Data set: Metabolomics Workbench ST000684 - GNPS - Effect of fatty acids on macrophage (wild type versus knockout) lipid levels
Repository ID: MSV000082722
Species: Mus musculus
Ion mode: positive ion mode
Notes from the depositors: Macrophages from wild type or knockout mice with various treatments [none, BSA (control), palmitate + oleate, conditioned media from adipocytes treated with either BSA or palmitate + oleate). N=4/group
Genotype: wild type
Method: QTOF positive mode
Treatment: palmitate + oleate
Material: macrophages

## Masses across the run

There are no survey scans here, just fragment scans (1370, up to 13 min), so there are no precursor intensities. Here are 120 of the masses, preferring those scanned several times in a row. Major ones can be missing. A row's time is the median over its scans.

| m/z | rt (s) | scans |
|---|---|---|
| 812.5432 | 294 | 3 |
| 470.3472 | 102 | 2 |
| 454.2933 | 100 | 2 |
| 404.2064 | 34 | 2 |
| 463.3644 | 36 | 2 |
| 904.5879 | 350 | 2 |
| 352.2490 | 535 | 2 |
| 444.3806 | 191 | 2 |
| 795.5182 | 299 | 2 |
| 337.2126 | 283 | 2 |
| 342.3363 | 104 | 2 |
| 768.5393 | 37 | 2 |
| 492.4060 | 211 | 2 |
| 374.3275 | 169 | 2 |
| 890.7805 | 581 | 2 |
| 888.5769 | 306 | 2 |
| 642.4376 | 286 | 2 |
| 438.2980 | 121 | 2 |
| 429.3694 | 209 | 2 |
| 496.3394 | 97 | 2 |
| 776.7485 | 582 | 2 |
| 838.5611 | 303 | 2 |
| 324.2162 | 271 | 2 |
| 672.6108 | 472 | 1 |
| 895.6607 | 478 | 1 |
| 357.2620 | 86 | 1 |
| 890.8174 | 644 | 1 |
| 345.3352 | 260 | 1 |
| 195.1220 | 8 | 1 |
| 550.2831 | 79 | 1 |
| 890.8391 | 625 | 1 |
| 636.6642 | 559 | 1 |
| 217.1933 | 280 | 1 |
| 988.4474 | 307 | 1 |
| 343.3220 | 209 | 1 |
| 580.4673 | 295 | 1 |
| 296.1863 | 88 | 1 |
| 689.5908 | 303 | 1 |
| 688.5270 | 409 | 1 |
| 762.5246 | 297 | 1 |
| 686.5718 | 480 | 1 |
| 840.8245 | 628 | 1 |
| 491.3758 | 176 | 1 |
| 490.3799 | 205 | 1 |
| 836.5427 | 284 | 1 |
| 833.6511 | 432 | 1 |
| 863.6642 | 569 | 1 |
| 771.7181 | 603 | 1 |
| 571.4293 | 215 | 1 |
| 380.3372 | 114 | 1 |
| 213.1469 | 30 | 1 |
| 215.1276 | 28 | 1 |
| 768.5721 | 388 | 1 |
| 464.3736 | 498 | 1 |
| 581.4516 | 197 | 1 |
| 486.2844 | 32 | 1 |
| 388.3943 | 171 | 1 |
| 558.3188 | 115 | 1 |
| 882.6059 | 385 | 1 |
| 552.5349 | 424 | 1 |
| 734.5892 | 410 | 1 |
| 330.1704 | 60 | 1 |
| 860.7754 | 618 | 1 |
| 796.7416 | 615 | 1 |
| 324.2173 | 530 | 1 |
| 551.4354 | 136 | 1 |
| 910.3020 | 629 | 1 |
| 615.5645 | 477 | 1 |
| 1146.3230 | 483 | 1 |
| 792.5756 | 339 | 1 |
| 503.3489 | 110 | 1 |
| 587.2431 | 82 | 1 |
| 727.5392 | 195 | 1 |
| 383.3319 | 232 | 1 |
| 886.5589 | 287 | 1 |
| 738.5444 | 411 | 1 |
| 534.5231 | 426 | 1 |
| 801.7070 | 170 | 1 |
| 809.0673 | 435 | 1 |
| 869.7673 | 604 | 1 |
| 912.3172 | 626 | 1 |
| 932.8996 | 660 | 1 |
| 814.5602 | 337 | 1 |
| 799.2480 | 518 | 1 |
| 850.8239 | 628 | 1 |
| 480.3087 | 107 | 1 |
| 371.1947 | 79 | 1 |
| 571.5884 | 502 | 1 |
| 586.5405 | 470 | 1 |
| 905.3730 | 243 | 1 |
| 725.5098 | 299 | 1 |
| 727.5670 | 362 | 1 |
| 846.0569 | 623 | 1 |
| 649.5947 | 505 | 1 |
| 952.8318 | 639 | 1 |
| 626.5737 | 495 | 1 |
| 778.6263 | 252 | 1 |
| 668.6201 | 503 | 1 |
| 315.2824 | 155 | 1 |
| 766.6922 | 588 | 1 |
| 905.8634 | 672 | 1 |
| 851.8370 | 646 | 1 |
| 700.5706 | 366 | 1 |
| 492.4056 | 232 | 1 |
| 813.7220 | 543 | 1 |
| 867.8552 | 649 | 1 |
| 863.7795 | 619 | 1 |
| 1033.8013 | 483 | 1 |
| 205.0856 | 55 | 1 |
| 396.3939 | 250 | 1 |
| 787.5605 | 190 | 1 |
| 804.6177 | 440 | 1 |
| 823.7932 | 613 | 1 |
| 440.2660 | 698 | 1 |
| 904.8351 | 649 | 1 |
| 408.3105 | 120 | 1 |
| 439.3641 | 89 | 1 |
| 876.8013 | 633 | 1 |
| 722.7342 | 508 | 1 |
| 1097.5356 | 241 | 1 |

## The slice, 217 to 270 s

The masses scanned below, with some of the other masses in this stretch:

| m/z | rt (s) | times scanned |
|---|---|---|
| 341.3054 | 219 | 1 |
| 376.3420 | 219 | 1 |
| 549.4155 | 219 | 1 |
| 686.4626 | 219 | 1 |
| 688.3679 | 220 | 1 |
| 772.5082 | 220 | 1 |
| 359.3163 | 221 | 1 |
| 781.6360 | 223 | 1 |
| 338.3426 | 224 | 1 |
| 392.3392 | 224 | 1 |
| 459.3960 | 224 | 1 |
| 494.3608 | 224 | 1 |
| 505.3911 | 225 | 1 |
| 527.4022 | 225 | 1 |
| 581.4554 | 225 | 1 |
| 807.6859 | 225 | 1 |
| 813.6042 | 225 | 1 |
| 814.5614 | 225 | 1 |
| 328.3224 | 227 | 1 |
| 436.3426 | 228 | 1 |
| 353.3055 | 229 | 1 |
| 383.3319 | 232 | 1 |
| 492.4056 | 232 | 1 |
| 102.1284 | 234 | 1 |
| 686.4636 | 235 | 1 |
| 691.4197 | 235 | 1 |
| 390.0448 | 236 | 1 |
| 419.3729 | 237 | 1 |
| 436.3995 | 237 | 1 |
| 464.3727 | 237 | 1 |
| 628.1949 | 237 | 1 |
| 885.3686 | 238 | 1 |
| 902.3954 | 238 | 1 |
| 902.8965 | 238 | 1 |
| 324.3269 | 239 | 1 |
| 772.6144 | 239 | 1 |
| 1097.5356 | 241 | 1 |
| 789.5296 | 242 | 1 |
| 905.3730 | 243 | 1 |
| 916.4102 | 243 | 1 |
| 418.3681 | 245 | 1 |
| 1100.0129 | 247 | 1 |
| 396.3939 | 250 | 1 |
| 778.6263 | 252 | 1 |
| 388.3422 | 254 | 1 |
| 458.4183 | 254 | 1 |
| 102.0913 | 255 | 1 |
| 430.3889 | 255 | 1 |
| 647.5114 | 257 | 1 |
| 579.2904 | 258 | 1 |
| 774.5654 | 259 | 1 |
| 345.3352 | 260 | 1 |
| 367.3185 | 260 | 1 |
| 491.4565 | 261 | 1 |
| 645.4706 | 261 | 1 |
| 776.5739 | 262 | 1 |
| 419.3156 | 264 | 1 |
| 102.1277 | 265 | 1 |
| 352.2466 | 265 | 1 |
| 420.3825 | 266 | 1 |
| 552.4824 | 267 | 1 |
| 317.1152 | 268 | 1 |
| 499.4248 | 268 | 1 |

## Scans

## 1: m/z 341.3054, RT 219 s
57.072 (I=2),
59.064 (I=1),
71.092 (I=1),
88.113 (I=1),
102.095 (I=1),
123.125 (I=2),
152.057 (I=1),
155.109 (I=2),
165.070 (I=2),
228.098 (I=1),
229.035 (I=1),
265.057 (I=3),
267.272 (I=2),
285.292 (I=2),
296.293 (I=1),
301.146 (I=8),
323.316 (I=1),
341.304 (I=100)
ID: Tentative composition C21H41O3+. A better scan would help confirm this.

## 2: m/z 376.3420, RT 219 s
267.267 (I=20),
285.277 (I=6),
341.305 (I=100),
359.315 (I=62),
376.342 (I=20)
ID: Likely formula C21H42O4 ([M+NH4]+, ion C21H46NO4+). Confidence 1.00.

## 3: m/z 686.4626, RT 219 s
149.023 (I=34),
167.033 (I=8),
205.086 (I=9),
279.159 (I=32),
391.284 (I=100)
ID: Tentative composition C40H64NO8+. This ion alone may not settle the call. Confidence 0.78.

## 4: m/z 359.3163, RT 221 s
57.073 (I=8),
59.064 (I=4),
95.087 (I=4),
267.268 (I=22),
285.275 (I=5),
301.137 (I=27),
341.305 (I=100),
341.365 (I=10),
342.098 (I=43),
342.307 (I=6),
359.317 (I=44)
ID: Appears at about the same time as scan 2, and together they fit one molecule, C21H42O4, as [M+NH4]+ there and [M+H]+ here. Probably MG 18:0, C21H42O4, as [M+H]+. A better scan would help confirm this. Confidence 0.70.

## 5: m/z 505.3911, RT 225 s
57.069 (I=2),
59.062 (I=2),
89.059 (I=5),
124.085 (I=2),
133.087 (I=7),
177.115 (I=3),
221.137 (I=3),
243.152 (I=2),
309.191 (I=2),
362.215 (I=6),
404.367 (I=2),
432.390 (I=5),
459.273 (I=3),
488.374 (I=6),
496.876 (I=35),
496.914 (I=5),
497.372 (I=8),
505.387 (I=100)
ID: Small ions: 133.087 C6H13O3+, 89.059 C4H9O2+.

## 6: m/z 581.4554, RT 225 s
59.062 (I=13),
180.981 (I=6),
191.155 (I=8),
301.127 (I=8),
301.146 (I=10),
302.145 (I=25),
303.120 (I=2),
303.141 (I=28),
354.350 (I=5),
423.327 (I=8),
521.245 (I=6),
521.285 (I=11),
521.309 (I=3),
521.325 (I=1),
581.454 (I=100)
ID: Tentative composition C36H62NaO4+. This ion alone may not settle the call.

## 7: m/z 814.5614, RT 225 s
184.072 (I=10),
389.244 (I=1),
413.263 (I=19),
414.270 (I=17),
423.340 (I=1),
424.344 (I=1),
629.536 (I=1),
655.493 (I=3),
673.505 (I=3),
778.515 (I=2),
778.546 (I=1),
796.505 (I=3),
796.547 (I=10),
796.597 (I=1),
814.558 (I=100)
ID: Tentative composition C44H81NO10P+. A better scan would help confirm this.

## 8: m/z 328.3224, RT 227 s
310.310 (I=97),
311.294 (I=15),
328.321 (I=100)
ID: The ion is C20H42NO2+. Confidence 0.95.

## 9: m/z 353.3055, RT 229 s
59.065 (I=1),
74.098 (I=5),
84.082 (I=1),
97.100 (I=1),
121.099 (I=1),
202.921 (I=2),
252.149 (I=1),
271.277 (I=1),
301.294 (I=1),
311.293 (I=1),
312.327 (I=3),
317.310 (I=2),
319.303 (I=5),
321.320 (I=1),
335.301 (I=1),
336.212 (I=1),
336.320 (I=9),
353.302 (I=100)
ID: Small ions: 97.100 C7H13+, 84.082 C5H10N+.

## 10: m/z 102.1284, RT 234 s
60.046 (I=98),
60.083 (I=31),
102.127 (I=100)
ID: Tentative composition C6H16N+.

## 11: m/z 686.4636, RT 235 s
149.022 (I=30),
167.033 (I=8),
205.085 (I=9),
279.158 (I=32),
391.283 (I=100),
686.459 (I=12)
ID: Tentative composition C40H64NO8+. This ion alone may not settle the call. Confidence 0.71.

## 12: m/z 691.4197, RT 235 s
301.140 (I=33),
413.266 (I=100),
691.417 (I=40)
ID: Tentative composition C40H60NaO8+. A better scan would help confirm this. Confidence 0.71.

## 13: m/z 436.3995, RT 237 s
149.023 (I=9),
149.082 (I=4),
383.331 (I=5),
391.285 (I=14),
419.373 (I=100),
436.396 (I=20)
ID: Likely formula C24H50O5 ([M+NH4]+, ion C24H54NO5+). Confidence 0.71.
Possible structures for C24H50O5 [M+NH4]+ (probability): 2-[2-[2-(2-hexadecoxyethoxy)ethoxy]ethoxy]ethanol, CCCCCCCCCCCCCCCCOCCOCCOCCOCCO 38%; none of these 62%

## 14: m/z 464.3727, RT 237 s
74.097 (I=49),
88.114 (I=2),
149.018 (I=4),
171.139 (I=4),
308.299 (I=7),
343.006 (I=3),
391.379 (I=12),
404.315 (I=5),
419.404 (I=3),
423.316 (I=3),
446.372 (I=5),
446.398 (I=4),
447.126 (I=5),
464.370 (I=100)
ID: Tentative composition C28H50NO4+. A better scan would help confirm this. Confidence 0.63.

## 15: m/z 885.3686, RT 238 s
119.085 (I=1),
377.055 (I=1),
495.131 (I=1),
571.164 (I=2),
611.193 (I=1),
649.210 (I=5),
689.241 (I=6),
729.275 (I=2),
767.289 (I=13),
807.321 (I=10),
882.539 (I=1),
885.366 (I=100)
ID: Mass differences fit C6H6 to 807.321. Small ions: 119.085 C9H11+.

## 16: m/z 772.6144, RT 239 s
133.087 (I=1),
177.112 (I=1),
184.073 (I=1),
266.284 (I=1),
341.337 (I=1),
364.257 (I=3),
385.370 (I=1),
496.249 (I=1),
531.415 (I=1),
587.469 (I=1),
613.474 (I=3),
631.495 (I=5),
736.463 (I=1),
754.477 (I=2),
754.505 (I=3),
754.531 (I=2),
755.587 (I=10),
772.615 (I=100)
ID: Tentative composition C40H86NO12+. A better scan would help confirm this.

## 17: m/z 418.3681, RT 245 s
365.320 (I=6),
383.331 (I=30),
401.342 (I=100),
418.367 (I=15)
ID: The ion is C27H48NO2+. Confidence 1.00. Likely class: Steroids and steroid derivatives.

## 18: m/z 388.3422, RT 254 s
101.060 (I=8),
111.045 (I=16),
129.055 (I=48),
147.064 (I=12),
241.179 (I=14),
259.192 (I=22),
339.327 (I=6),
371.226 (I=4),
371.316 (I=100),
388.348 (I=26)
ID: The ion is C22H46NO4+. Confidence 1.00.

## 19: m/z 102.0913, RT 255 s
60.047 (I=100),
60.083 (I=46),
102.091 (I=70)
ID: Tentative composition C5H12NO+.

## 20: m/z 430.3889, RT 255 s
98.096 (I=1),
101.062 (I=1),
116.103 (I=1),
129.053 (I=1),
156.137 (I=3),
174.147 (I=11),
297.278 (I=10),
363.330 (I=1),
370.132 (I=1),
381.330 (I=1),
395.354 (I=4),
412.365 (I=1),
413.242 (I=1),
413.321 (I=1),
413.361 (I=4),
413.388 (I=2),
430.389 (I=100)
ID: Likely formula C25H51NO4 ([M+H]+, ion C25H52NO4+). A better scan would help confirm this. Confidence 0.91.
Possible structures for C25H51NO4 [M+H]+ (probability): CCCCCCCCCCCCCCCC(=O)OC(C)CN(CC(C)O)CC(C)O (in silico) 16%; none of these 84%

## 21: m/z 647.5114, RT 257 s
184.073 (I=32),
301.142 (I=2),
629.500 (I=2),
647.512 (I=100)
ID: Lipid: SM 30:1;O2 (C35H71N2O6P, [M+H]+). Sum composition; the individual chains are not resolved.

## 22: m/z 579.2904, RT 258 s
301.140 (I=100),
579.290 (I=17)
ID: Tentative composition C32H44NaO8+. A better scan would help confirm this. Confidence 0.88.

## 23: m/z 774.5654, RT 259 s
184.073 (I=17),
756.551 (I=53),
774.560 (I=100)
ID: A weak lead: PC 34:2;O, C42H80NO9P, [M+H]+. A better scan would help confirm this. Confidence 0.70.

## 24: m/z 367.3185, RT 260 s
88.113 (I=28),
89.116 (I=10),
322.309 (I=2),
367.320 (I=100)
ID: The ion is C21H44NaO3+. This ion alone may not settle the call.

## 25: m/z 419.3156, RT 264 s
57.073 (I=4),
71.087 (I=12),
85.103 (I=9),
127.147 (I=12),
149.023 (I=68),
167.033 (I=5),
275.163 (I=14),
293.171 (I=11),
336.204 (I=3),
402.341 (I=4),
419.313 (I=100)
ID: Likely formula C26H42O4 ([M+H]+, ion C26H43O4+). A better scan would help confirm this. Confidence 0.79.

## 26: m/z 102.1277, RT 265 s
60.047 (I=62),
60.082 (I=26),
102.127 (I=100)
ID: Tentative composition C6H16N+.

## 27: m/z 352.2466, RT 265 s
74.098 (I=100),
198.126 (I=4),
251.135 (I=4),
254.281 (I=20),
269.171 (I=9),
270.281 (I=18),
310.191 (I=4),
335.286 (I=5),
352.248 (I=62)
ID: Tentative composition C20H34NO4+. A better scan would help confirm this.

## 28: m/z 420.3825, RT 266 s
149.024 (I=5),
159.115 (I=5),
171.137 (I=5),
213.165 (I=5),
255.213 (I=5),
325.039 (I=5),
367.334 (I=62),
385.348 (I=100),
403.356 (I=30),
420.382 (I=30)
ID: [M+NH4]+ of C27H46O2; a weak lead is CC(C)CCCC(C)C1CCC2C3CC4OC45CC(O)CCC5(C)C3CCC12C or something close to it. Confidence 0.63.

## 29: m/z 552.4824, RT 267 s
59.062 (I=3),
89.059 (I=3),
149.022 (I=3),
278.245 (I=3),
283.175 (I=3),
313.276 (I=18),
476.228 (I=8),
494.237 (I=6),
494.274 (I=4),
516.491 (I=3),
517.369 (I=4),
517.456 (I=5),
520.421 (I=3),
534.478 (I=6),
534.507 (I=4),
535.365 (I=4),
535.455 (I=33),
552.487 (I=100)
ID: Mass differences fit NH3 to 535.455. Small ions: 89.059 C4H9O2+.

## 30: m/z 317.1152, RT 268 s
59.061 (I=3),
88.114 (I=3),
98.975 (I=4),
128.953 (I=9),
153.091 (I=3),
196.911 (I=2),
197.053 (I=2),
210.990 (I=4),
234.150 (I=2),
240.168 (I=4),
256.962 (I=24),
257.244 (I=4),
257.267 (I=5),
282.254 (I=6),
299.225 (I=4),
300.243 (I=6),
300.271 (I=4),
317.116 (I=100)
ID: Tentative composition C16H22KO4+. This ion alone may not settle the call.

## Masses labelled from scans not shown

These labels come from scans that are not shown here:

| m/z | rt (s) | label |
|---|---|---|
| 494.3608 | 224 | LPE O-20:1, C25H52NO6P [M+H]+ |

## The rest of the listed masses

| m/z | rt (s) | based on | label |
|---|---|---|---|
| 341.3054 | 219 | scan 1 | tentatively C21H41O3+ |
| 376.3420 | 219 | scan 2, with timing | probably [M+NH4]+ of the molecule that gives 359.3163 (likely MG 18:0) |
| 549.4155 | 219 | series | probably a PEG-type polymer or detergent, in a series with steps of C2H4O |
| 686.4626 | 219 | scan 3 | tentatively C40H64NO8+ |
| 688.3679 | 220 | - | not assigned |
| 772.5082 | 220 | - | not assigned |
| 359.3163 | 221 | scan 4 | likely MG 18:0, C21H42O4 [M+H]+ |
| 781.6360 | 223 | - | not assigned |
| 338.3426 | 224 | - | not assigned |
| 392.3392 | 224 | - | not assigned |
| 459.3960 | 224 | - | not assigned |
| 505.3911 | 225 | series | probably a PEG-type polymer or detergent, in a series with steps of C2H4O |
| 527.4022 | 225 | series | probably a PEG-type polymer or detergent, in a series with steps of C2H4O |
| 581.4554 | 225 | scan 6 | tentatively C36H62NaO4+ |
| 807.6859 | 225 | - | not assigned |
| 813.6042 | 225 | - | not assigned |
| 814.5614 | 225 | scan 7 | tentatively C44H81NO10P+ |
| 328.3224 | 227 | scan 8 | C20H42NO2+ |
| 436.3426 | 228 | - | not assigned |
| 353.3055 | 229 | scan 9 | not assigned |
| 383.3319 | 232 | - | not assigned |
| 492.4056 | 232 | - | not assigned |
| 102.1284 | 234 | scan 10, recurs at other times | tentatively C6H16N+ (perhaps background, or a peak's tail) |
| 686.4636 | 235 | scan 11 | tentatively C40H64NO8+ |
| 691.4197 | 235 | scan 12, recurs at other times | tentatively C40H60NaO8+ (perhaps background, or a peak's tail) |
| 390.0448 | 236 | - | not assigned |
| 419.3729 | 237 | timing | probably [M+H]+ of the molecule that gives 436.3995 (C24H50O5) |
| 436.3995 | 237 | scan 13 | probably C24H50O5 [M+NH4]+ |
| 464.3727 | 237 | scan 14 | tentatively C28H50NO4+ |
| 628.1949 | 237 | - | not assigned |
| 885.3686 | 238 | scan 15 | not assigned |
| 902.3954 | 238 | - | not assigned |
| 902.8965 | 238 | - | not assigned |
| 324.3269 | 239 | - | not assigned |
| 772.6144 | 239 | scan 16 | tentatively C40H86NO12+ |
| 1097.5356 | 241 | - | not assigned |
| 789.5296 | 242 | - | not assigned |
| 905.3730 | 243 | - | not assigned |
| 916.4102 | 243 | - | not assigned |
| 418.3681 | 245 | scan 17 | C27H48NO2+ |
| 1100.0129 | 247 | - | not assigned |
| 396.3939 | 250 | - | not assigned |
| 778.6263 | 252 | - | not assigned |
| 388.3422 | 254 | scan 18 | C22H46NO4+ |
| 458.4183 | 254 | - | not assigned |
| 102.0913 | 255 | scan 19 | tentatively C5H12NO+ |
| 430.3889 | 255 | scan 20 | probably C25H51NO4 [M+H]+ |
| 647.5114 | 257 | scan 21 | SM 30:1;O2, C35H71N2O6P [M+H]+ |
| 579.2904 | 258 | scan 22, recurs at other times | tentatively C32H44NaO8+ (perhaps background, or a peak's tail) |
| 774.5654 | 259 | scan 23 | tentatively PC 34:2;O, C42H80NO9P [M+H]+ |
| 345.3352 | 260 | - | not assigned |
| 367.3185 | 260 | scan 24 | probably C21H44NaO3+ |
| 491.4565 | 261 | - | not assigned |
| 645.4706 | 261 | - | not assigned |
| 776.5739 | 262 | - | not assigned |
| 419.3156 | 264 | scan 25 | probably C26H42O4 [M+H]+ |
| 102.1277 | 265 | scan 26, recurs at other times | tentatively C6H16N+ (perhaps background, or a peak's tail) |
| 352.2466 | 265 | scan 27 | tentatively C20H34NO4+ |
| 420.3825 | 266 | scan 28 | tentatively CC(C)CCCC(C)C1CCC2C3CC4OC45CC(O)CCC5(C)C3CCC12C or an isomer, C27H46O2 [M+NH4]+ |
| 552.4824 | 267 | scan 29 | not assigned |
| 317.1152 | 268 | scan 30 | tentatively C16H22KO4+ |
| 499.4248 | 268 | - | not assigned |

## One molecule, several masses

- At 221 s, 2 masses probably come from one molecule, likely MG 18:0 (C21H42O4): 359.3163 [M+H]+ and 376.3420 [M+NH4]+.
- At 237 s, 2 masses probably come from one molecule, C24H50O5: 436.3995 [M+NH4]+ and 419.3729 [M+H]+.